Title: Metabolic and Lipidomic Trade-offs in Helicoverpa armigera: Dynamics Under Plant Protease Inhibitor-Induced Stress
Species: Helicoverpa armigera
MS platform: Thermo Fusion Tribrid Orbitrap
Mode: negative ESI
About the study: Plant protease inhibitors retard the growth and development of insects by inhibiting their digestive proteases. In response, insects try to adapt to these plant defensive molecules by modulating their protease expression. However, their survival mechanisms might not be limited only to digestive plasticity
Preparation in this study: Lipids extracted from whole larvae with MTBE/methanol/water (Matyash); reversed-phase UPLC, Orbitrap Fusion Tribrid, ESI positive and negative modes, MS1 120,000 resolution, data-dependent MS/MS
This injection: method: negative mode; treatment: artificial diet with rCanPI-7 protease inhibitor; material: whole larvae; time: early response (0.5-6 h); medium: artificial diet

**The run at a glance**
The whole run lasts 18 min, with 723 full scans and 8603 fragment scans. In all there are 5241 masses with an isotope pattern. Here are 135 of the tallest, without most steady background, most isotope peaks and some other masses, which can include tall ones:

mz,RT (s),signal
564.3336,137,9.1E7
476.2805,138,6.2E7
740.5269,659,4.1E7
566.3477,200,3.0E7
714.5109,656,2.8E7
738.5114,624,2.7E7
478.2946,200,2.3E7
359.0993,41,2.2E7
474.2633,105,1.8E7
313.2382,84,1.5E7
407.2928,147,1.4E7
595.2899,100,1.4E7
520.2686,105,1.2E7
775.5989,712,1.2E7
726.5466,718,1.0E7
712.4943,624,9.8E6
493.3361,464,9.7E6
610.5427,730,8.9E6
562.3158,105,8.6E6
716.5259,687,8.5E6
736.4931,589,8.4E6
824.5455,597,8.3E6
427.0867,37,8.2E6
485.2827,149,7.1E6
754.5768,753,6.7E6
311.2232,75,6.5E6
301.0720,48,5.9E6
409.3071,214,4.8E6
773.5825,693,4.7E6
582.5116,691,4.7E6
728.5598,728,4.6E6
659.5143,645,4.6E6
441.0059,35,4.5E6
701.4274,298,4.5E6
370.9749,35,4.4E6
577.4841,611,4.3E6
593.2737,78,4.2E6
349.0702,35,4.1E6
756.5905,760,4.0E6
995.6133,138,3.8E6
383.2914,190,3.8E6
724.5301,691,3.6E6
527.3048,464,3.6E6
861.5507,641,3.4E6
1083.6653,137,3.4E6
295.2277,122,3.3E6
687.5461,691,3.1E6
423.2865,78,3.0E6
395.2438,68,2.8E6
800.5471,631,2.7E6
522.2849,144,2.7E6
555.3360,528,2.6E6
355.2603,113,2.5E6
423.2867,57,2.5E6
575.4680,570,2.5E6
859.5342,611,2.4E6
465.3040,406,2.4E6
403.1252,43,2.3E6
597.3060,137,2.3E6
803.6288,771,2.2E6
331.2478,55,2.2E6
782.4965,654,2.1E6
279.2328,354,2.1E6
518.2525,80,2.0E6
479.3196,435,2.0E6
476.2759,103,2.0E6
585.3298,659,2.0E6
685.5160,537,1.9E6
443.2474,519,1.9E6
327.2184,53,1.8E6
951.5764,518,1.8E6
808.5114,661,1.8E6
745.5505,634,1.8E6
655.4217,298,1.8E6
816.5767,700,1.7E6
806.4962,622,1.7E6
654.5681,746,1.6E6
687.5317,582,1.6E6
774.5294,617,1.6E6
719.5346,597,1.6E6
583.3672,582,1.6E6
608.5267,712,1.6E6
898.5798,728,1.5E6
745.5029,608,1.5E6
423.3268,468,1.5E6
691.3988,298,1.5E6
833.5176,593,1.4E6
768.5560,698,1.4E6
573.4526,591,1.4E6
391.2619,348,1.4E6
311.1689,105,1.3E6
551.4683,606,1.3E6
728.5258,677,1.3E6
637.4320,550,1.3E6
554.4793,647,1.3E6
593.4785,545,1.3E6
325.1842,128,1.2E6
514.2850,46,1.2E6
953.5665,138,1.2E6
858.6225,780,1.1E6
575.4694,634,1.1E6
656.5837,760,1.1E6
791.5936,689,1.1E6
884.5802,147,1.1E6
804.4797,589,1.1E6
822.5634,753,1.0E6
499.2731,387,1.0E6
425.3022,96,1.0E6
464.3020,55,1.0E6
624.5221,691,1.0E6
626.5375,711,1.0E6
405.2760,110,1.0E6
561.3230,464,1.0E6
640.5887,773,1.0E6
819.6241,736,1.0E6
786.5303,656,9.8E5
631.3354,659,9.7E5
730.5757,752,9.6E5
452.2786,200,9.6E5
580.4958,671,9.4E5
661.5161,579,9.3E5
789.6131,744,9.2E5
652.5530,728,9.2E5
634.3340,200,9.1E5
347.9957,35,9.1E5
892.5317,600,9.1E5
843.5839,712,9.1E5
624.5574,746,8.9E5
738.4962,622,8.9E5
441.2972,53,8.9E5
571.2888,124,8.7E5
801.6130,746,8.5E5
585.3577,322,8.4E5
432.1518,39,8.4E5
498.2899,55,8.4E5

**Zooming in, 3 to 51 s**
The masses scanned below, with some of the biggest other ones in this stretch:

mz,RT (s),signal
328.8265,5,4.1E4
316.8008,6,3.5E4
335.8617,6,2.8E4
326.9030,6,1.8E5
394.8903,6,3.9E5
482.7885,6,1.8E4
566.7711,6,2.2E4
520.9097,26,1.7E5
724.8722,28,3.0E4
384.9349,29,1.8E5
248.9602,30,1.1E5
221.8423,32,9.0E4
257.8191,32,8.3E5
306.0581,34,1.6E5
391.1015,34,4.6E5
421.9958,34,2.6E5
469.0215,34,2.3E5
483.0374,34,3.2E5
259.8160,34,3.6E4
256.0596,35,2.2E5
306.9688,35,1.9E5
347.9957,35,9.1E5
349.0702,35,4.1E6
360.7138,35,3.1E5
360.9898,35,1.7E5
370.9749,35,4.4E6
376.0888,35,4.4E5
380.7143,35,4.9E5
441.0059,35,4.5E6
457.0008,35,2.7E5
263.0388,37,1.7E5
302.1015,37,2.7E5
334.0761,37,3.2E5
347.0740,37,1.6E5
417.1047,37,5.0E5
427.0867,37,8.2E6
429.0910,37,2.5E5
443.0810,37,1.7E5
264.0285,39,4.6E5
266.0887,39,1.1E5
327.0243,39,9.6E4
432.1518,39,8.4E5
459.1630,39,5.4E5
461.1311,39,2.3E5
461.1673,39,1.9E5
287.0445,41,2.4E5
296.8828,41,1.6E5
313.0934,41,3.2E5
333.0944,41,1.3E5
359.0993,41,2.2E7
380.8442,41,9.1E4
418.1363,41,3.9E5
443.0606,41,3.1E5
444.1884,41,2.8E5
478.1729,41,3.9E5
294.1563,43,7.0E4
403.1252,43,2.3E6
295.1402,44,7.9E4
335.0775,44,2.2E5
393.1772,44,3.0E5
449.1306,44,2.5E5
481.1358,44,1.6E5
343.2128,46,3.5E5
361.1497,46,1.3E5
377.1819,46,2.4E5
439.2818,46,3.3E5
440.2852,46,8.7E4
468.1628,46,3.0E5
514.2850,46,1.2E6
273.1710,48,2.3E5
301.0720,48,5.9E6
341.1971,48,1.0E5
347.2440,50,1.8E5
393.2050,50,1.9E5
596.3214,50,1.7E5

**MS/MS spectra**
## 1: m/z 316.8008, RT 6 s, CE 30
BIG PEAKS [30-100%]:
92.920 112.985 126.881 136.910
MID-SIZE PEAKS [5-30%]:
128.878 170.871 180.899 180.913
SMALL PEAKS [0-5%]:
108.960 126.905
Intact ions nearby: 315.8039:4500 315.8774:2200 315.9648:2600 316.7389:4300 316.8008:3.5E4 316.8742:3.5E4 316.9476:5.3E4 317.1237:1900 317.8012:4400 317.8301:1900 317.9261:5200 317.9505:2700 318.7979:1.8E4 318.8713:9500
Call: Likely inorganic or metal-containing ion. Estimated probability 0.80. The spectrum may be mixed.

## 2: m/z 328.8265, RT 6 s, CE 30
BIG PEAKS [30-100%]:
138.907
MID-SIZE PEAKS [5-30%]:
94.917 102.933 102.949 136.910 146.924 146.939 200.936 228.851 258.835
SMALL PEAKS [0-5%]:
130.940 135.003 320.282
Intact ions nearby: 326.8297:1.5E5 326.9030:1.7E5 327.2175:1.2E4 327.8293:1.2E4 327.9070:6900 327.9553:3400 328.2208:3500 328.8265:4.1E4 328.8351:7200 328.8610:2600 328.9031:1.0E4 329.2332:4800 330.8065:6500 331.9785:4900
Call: Likely inorganic or metal-containing ion. Estimated probability 0.80.

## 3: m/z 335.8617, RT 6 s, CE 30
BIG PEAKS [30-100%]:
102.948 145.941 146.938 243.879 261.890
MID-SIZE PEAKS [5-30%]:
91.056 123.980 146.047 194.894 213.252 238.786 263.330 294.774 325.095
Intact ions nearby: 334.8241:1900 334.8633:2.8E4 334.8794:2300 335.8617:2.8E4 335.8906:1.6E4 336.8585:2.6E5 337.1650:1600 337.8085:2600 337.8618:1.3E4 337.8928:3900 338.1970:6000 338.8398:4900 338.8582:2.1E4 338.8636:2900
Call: Likely inorganic or metal-containing ion. Estimated probability 0.80.

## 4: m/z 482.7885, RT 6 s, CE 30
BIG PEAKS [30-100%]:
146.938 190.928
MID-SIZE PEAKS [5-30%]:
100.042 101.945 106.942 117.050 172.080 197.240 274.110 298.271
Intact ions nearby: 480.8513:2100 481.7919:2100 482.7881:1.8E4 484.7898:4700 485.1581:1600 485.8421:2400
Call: Likely inorganic or metal-containing ion. This scan alone may not settle the call. Estimated probability 0.78.

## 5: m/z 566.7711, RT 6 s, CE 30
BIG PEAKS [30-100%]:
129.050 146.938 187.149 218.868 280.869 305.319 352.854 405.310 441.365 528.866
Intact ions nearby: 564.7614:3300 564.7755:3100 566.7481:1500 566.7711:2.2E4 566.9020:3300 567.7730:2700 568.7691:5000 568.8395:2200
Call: Likely inorganic or metal-containing ion. This scan alone may not settle the call. Estimated probability 0.78.

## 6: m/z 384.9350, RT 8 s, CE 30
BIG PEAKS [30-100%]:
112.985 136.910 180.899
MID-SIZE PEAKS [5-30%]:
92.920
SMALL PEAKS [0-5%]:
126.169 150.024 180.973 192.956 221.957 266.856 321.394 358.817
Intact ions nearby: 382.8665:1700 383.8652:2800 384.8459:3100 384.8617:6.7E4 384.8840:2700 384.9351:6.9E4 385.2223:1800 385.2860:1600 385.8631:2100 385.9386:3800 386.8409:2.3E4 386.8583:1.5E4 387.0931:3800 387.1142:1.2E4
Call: Likely inorganic or metal-containing ion. Estimated probability 0.80. The spectrum may be mixed.

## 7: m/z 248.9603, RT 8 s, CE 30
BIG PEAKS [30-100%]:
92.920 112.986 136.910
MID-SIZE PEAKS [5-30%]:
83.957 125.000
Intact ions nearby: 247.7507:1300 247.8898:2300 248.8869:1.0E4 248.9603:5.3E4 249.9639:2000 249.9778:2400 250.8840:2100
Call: Likely inorganic or metal-containing ion. Estimated probability 0.65.

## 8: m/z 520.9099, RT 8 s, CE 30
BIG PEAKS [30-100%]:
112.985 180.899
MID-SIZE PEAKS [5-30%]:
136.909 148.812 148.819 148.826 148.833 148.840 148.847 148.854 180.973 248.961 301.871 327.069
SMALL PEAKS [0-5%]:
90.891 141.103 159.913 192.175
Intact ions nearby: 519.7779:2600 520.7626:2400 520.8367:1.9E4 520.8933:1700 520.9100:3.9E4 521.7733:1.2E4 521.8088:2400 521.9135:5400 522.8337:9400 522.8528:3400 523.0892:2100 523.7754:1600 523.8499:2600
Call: Likely inorganic or metal-containing ion. Estimated probability 0.80.

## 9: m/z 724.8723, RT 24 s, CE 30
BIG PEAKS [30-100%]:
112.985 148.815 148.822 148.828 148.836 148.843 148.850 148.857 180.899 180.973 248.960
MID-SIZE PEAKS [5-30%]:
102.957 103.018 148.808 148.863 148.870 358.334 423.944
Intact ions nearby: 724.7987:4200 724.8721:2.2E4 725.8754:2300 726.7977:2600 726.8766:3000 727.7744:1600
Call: Likely salt cluster ion: C11H7O18F6Na8-. Estimated probability 0.84.

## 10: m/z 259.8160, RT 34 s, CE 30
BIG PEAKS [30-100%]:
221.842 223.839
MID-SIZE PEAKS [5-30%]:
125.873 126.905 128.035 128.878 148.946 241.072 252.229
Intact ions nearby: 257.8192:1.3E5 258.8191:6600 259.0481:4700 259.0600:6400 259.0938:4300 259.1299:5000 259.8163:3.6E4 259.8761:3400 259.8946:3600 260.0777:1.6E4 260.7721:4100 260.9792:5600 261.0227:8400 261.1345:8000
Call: Likely inorganic or metal-containing ion. Estimated probability 0.80.

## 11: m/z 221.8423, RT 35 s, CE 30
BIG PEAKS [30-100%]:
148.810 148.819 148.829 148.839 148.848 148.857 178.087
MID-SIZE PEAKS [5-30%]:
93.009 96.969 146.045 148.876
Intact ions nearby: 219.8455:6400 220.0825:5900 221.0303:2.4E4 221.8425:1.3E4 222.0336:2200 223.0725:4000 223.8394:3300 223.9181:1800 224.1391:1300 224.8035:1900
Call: Likely inorganic or metal-containing ion. Estimated probability 0.65.

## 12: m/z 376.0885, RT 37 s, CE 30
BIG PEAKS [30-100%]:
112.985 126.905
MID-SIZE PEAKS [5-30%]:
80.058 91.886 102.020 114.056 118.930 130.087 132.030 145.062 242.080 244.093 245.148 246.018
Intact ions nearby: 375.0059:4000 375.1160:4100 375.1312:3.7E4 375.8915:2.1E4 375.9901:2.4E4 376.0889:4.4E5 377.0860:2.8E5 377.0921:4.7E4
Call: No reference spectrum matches. No formula scored well.

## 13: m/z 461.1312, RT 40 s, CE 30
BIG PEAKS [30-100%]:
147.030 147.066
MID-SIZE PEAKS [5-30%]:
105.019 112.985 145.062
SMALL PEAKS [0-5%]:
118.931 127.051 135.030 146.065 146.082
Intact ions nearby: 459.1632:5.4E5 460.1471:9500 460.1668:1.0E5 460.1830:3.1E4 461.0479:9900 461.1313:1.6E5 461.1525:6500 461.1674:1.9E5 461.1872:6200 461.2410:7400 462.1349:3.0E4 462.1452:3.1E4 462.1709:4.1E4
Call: Best ion formula, uncertain: C19H25O13-. This ion alone may not settle the call. Estimated probability 0.81. The spectrum may be mixed.
Peak assignments: 147.066 C6H11O4-; 147.030 C5H7O5-; 135.030 C4H7O5-; 105.019 C3H5O4-

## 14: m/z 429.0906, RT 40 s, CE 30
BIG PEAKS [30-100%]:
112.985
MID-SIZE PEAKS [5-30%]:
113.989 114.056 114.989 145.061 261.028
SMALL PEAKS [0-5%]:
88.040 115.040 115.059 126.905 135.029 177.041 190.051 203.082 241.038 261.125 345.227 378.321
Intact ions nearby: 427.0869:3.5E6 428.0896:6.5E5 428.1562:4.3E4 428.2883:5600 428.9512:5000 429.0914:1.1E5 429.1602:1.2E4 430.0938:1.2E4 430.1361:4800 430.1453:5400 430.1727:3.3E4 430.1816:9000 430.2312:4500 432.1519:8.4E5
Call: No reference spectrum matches. No formula scored well.

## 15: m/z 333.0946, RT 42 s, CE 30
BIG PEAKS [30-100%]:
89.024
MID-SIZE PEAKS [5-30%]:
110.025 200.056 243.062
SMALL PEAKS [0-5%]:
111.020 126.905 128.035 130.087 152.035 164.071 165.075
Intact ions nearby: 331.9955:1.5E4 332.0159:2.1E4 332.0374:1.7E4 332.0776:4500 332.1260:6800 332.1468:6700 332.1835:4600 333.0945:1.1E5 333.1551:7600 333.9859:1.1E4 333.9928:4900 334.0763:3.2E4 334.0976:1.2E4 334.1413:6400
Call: Best ion formula, uncertain: C12H17N2O9-. Estimated probability 0.60.
Peak assignments: 243.062 C9H11N2O6- (C3H6O3 lost); 200.056 C8H10NO5- (C4H7NO4 lost); 110.025 C5H4NO2-; 89.024 C3H5O3-

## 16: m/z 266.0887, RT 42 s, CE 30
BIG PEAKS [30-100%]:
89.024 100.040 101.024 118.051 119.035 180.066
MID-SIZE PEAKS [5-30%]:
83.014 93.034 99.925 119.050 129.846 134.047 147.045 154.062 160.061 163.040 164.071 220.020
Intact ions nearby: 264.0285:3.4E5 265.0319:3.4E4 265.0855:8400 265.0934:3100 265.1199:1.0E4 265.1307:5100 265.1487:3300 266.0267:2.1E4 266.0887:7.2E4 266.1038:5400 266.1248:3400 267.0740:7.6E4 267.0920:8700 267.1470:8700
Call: Best ion formula, uncertain: C9H16NO8-. Estimated probability 0.87.
Peak assignments: 160.061 C6H10NO4- (C3H6O4 lost); 119.050 C8H7O-; 119.035 C4H7O4- (C5H9NO4 lost); 118.051 C4H8NO3- (C5H8O5 lost); 101.024 C4H5O3- (C5H11NO5 lost); 100.040 C4H6NO2- (C5H10O6 lost); 93.034 C6H5O-; 89.024 C3H5O3- (C6H11NO5 lost); 83.014 C4H3O2- (C5H13NO6 lost)

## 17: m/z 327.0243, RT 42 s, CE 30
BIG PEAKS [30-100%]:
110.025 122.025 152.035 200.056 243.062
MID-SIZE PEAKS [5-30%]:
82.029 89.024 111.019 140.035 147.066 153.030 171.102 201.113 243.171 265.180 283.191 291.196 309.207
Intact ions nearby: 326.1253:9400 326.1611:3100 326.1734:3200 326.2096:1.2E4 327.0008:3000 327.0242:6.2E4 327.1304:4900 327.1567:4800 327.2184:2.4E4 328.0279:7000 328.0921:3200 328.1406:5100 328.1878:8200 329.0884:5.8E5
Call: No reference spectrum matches. No formula scored well.

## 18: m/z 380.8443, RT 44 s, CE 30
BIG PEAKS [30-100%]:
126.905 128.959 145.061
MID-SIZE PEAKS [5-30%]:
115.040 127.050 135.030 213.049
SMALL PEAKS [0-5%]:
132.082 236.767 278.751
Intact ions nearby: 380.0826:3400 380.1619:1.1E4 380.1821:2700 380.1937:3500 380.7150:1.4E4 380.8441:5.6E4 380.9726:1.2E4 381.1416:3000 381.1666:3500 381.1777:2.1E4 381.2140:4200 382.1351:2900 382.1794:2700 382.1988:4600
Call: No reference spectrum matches. No formula scored well. The spectrum may be mixed.

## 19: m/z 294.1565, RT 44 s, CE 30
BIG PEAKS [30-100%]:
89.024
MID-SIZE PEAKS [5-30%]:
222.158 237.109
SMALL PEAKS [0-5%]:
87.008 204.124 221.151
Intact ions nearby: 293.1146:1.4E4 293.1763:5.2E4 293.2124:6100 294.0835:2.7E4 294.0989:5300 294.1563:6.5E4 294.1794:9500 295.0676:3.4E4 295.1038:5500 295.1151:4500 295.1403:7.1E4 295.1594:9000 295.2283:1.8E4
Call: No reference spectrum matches. Candidate ion formulas, none certain: C12H24NO7- 0.84.

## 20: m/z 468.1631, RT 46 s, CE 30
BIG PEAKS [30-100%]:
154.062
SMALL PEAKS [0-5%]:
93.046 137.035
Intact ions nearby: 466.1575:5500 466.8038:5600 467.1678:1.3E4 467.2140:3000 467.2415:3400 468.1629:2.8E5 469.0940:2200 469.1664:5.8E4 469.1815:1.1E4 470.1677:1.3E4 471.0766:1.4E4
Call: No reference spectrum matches. Candidate ion formulas, none certain: C20H26N3O10- 0.75; C21H30N3O5S2- 0.18. If right, neutral C20H27N3O10, [M-H]-. If C20H26N3O10-: assigned product ions: 154.062 C6H8N3O2-, 137.035 C6H5N2O2-.

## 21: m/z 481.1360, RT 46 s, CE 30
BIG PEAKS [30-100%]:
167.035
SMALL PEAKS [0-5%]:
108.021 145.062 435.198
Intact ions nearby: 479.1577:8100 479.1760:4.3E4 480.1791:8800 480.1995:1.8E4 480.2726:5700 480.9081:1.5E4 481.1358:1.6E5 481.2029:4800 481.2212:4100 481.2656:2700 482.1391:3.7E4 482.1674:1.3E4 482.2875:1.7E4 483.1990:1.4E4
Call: Ion C22H25O12-, likely [M-H]- of C22H26O12; structure open. Estimated probability 0.84.
Peak assignments: 167.035 C8H7O4-
Possible structures (probability): COc1cc(C(=O)OCc2ccc(OC3OC(CO)C(O)C(O)C3O)cc2)ccc1O as [M+HCOO]- 0.08; COc1cc(C(=O)OCc2ccc(OC3OC(CO)C(O)C(O)C3O)c(OC)c2O)ccc1O as [M-H]- (in silico) 0.05; COc1cc(C(=O)OCc2cc(O)c(OC3OC(CO)C(O)C(O)C3O)c(OC)c2)ccc1O as [M-H]- (in silico) 0.03; something else 0.84

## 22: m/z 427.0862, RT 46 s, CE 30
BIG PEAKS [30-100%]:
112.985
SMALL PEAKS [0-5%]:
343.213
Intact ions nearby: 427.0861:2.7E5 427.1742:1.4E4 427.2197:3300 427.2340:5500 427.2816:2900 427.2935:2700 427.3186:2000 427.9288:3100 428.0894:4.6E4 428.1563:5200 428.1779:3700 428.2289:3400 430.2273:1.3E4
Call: Best ion formula, uncertain: C16H20NaO12-. This ion alone may not settle the call. Estimated probability 0.83.
Peak assignments: 112.985 C2H2NaO4-

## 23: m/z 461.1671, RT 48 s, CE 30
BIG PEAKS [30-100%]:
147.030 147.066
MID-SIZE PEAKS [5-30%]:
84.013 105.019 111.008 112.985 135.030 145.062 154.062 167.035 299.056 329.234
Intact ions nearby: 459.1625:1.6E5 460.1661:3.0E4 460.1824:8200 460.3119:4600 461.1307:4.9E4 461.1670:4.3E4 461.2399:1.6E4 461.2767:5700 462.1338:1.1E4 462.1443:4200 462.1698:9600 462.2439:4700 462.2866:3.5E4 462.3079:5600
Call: [M+HCOO]- of C19H28O10; a weak lead is CCC(C)(O)C(O)C(=O)OCc1ccc(OC2OC(CO)C(O)C(O)C2O)cc1 or something close to it. Estimated probability 0.50. The spectrum may be mixed.
Peak assignments: 167.035 C8H7O4-; 147.066 C6H11O4-; 147.030 C5H7O5-; 135.030 C4H7O5-; 111.008 C5H3O3-; 105.019 C3H5O4-
Possible structures for C19H28O10 [M+HCOO]- (probability): CCC(C)(O)C(O)C(=O)OCc1ccc(OC2OC(CO)C(O)C(O)C2O)cc1 0.18; something else 0.82

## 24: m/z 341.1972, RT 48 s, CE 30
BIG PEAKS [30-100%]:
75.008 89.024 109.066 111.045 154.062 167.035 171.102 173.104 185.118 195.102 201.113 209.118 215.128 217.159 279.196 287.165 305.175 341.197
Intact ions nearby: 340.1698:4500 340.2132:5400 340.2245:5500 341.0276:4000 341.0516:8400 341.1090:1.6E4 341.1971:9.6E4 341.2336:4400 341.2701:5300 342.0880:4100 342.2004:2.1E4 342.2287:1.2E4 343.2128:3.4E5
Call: Best ion formula, uncertain: C18H29O6-. Estimated probability 0.72.
Peak assignments: 341.197 precursor; 305.175 C18H25O4- (2 H2O lost); 287.165 C18H23O3- (3 H2O lost); 279.196 C17H27O3- (CH2O3 lost); 217.159 C15H21O- (C3H8O5 lost); 215.128 C11H19O4- (C7H10O2 lost); 209.118 C12H17O3- (C6H12O3 lost); 201.113 C10H17O4- (C8H12O2 lost); 195.102 C11H15O3- (C7H14O3 lost); 185.118 C10H17O3- (C8H12O3 lost); 171.102 C9H15O3- (C9H14O3 lost); 167.035 C8H7O4- (C10H22O2 lost); 111.045 C6H7O2-; 109.066 C7H9O-; 89.024 C3H5O3-; 75.008 C2H3O3-

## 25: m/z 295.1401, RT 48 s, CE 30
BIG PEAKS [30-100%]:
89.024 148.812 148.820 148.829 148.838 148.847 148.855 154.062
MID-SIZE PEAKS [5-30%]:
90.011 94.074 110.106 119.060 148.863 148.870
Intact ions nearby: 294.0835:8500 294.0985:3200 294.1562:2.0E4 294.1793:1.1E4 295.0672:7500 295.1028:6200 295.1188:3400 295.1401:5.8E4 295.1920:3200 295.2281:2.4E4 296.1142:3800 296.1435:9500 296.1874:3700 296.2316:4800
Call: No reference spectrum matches. No formula scored well.

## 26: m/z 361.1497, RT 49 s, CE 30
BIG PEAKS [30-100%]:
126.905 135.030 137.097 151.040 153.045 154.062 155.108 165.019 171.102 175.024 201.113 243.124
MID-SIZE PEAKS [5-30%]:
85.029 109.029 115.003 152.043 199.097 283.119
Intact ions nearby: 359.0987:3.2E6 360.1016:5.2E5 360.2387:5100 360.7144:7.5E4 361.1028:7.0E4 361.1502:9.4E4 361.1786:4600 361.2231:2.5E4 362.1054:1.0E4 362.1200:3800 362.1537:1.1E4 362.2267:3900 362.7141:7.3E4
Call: Best ion formula, uncertain: C16H25O9-. This ion alone may not settle the call. Estimated probability 0.73. The spectrum may be mixed.
Peak assignments: 283.119 C14H19O6- (C2H6O3 lost); 243.124 C12H19O5- (C4H6O4 lost); 201.113 C10H17O4- (C6H8O5 lost); 199.097 C10H15O4- (C6H10O5 lost); 175.024 C6H7O6- (C10H18O3 lost); 171.102 C9H15O3- (C7H10O6 lost); 165.019 C8H5O4-; 155.108 C9H15O2-; 151.040 C8H7O3-; 137.097 C9H13O-; 135.030 C4H7O5-; 115.003 C4H3O4-; 109.029 C6H5O2-; 85.029 C4H5O2-

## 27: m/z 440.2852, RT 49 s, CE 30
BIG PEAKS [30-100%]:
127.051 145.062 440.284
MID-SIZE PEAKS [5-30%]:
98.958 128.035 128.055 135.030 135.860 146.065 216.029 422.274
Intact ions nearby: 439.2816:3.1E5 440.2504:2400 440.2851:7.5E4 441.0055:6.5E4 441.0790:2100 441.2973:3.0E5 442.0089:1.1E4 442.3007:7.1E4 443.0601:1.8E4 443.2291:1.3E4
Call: Ion C23H39N2O6-, likely [M-H]- of C23H40N2O6; structure open. The selected precursor is its M+1 isotope peak. Estimated probability 0.91.

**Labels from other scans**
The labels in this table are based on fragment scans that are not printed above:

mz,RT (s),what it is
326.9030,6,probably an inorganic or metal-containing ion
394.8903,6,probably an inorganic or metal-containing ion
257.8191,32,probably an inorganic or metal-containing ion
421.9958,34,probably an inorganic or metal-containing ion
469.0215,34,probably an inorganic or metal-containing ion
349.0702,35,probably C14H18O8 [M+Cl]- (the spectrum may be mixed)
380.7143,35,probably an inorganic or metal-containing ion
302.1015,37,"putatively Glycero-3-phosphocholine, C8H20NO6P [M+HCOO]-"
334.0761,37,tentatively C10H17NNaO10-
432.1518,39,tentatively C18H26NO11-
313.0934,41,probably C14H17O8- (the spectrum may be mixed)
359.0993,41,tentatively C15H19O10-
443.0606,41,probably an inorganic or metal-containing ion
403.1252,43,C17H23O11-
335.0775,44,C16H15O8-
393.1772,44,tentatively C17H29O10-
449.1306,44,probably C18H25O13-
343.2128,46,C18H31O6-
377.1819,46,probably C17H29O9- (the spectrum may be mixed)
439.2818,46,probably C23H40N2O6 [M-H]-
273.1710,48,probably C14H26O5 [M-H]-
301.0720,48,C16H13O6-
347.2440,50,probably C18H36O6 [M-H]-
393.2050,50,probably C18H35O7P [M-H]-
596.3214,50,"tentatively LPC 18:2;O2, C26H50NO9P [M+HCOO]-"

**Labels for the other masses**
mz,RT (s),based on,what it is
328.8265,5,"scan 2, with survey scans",probably an isotope peak of 326.8297
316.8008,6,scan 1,probably an inorganic or metal-containing ion
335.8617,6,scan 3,probably an inorganic or metal-containing ion
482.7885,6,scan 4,probably an inorganic or metal-containing ion
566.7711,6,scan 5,probably an inorganic or metal-containing ion
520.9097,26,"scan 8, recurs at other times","probably an inorganic or metal-containing ion (perhaps background, or a peak's tail)"
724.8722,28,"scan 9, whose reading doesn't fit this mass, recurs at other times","unlabelled (perhaps background, or a peak's tail)"
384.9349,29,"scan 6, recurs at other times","probably an inorganic or metal-containing ion (perhaps background, or a peak's tail)"
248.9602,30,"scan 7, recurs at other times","probably an inorganic or metal-containing ion (perhaps background, or a peak's tail)"
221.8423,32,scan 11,probably an inorganic or metal-containing ion
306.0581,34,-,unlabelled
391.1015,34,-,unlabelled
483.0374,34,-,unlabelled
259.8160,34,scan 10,probably an inorganic or metal-containing ion
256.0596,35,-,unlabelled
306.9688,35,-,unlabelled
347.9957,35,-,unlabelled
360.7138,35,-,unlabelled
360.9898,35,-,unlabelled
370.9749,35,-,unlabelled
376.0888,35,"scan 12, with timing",probably [M+NO3]- of the molecule that gives 349.0702 (C14H18O8)
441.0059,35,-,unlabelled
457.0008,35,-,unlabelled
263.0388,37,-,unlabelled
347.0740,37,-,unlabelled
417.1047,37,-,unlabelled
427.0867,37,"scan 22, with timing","tentatively C16H20NaO12-, though it may just be [M+CF3COO]- of the molecule that gives 349.0702 (C14H18O8)"
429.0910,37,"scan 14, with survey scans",probably an isotope peak of 427.0867
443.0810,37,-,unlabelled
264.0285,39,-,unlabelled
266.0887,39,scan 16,tentatively C9H16NO8-
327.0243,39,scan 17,unlabelled
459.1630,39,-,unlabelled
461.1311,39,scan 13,tentatively C19H25O13- (the spectrum may be mixed)
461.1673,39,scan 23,"tentatively CCC(C)(O)C(O)C(=O)OCc1ccc(OC2OC(CO)C(O)C(O)C2O)cc1 or an isomer, C19H28O10 [M+HCOO]- (the spectrum may be mixed)"
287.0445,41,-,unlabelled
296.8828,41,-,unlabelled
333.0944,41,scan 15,tentatively C12H17N2O9-
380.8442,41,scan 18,unlabelled
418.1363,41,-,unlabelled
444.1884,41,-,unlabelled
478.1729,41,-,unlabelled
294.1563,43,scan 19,unlabelled
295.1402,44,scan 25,unlabelled
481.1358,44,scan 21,probably C22H26O12 [M-H]-
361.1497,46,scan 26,tentatively C16H25O9- (the spectrum may be mixed)
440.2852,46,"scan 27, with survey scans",probably an isotope peak of 439.2818
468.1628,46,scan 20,unlabelled
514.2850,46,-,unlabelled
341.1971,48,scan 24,tentatively C18H29O6-

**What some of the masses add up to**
- At 35 s, 2 masses probably come from one molecule, C14H18O8: 349.0702 [M+Cl]- and 376.0888 [M+NO3]-.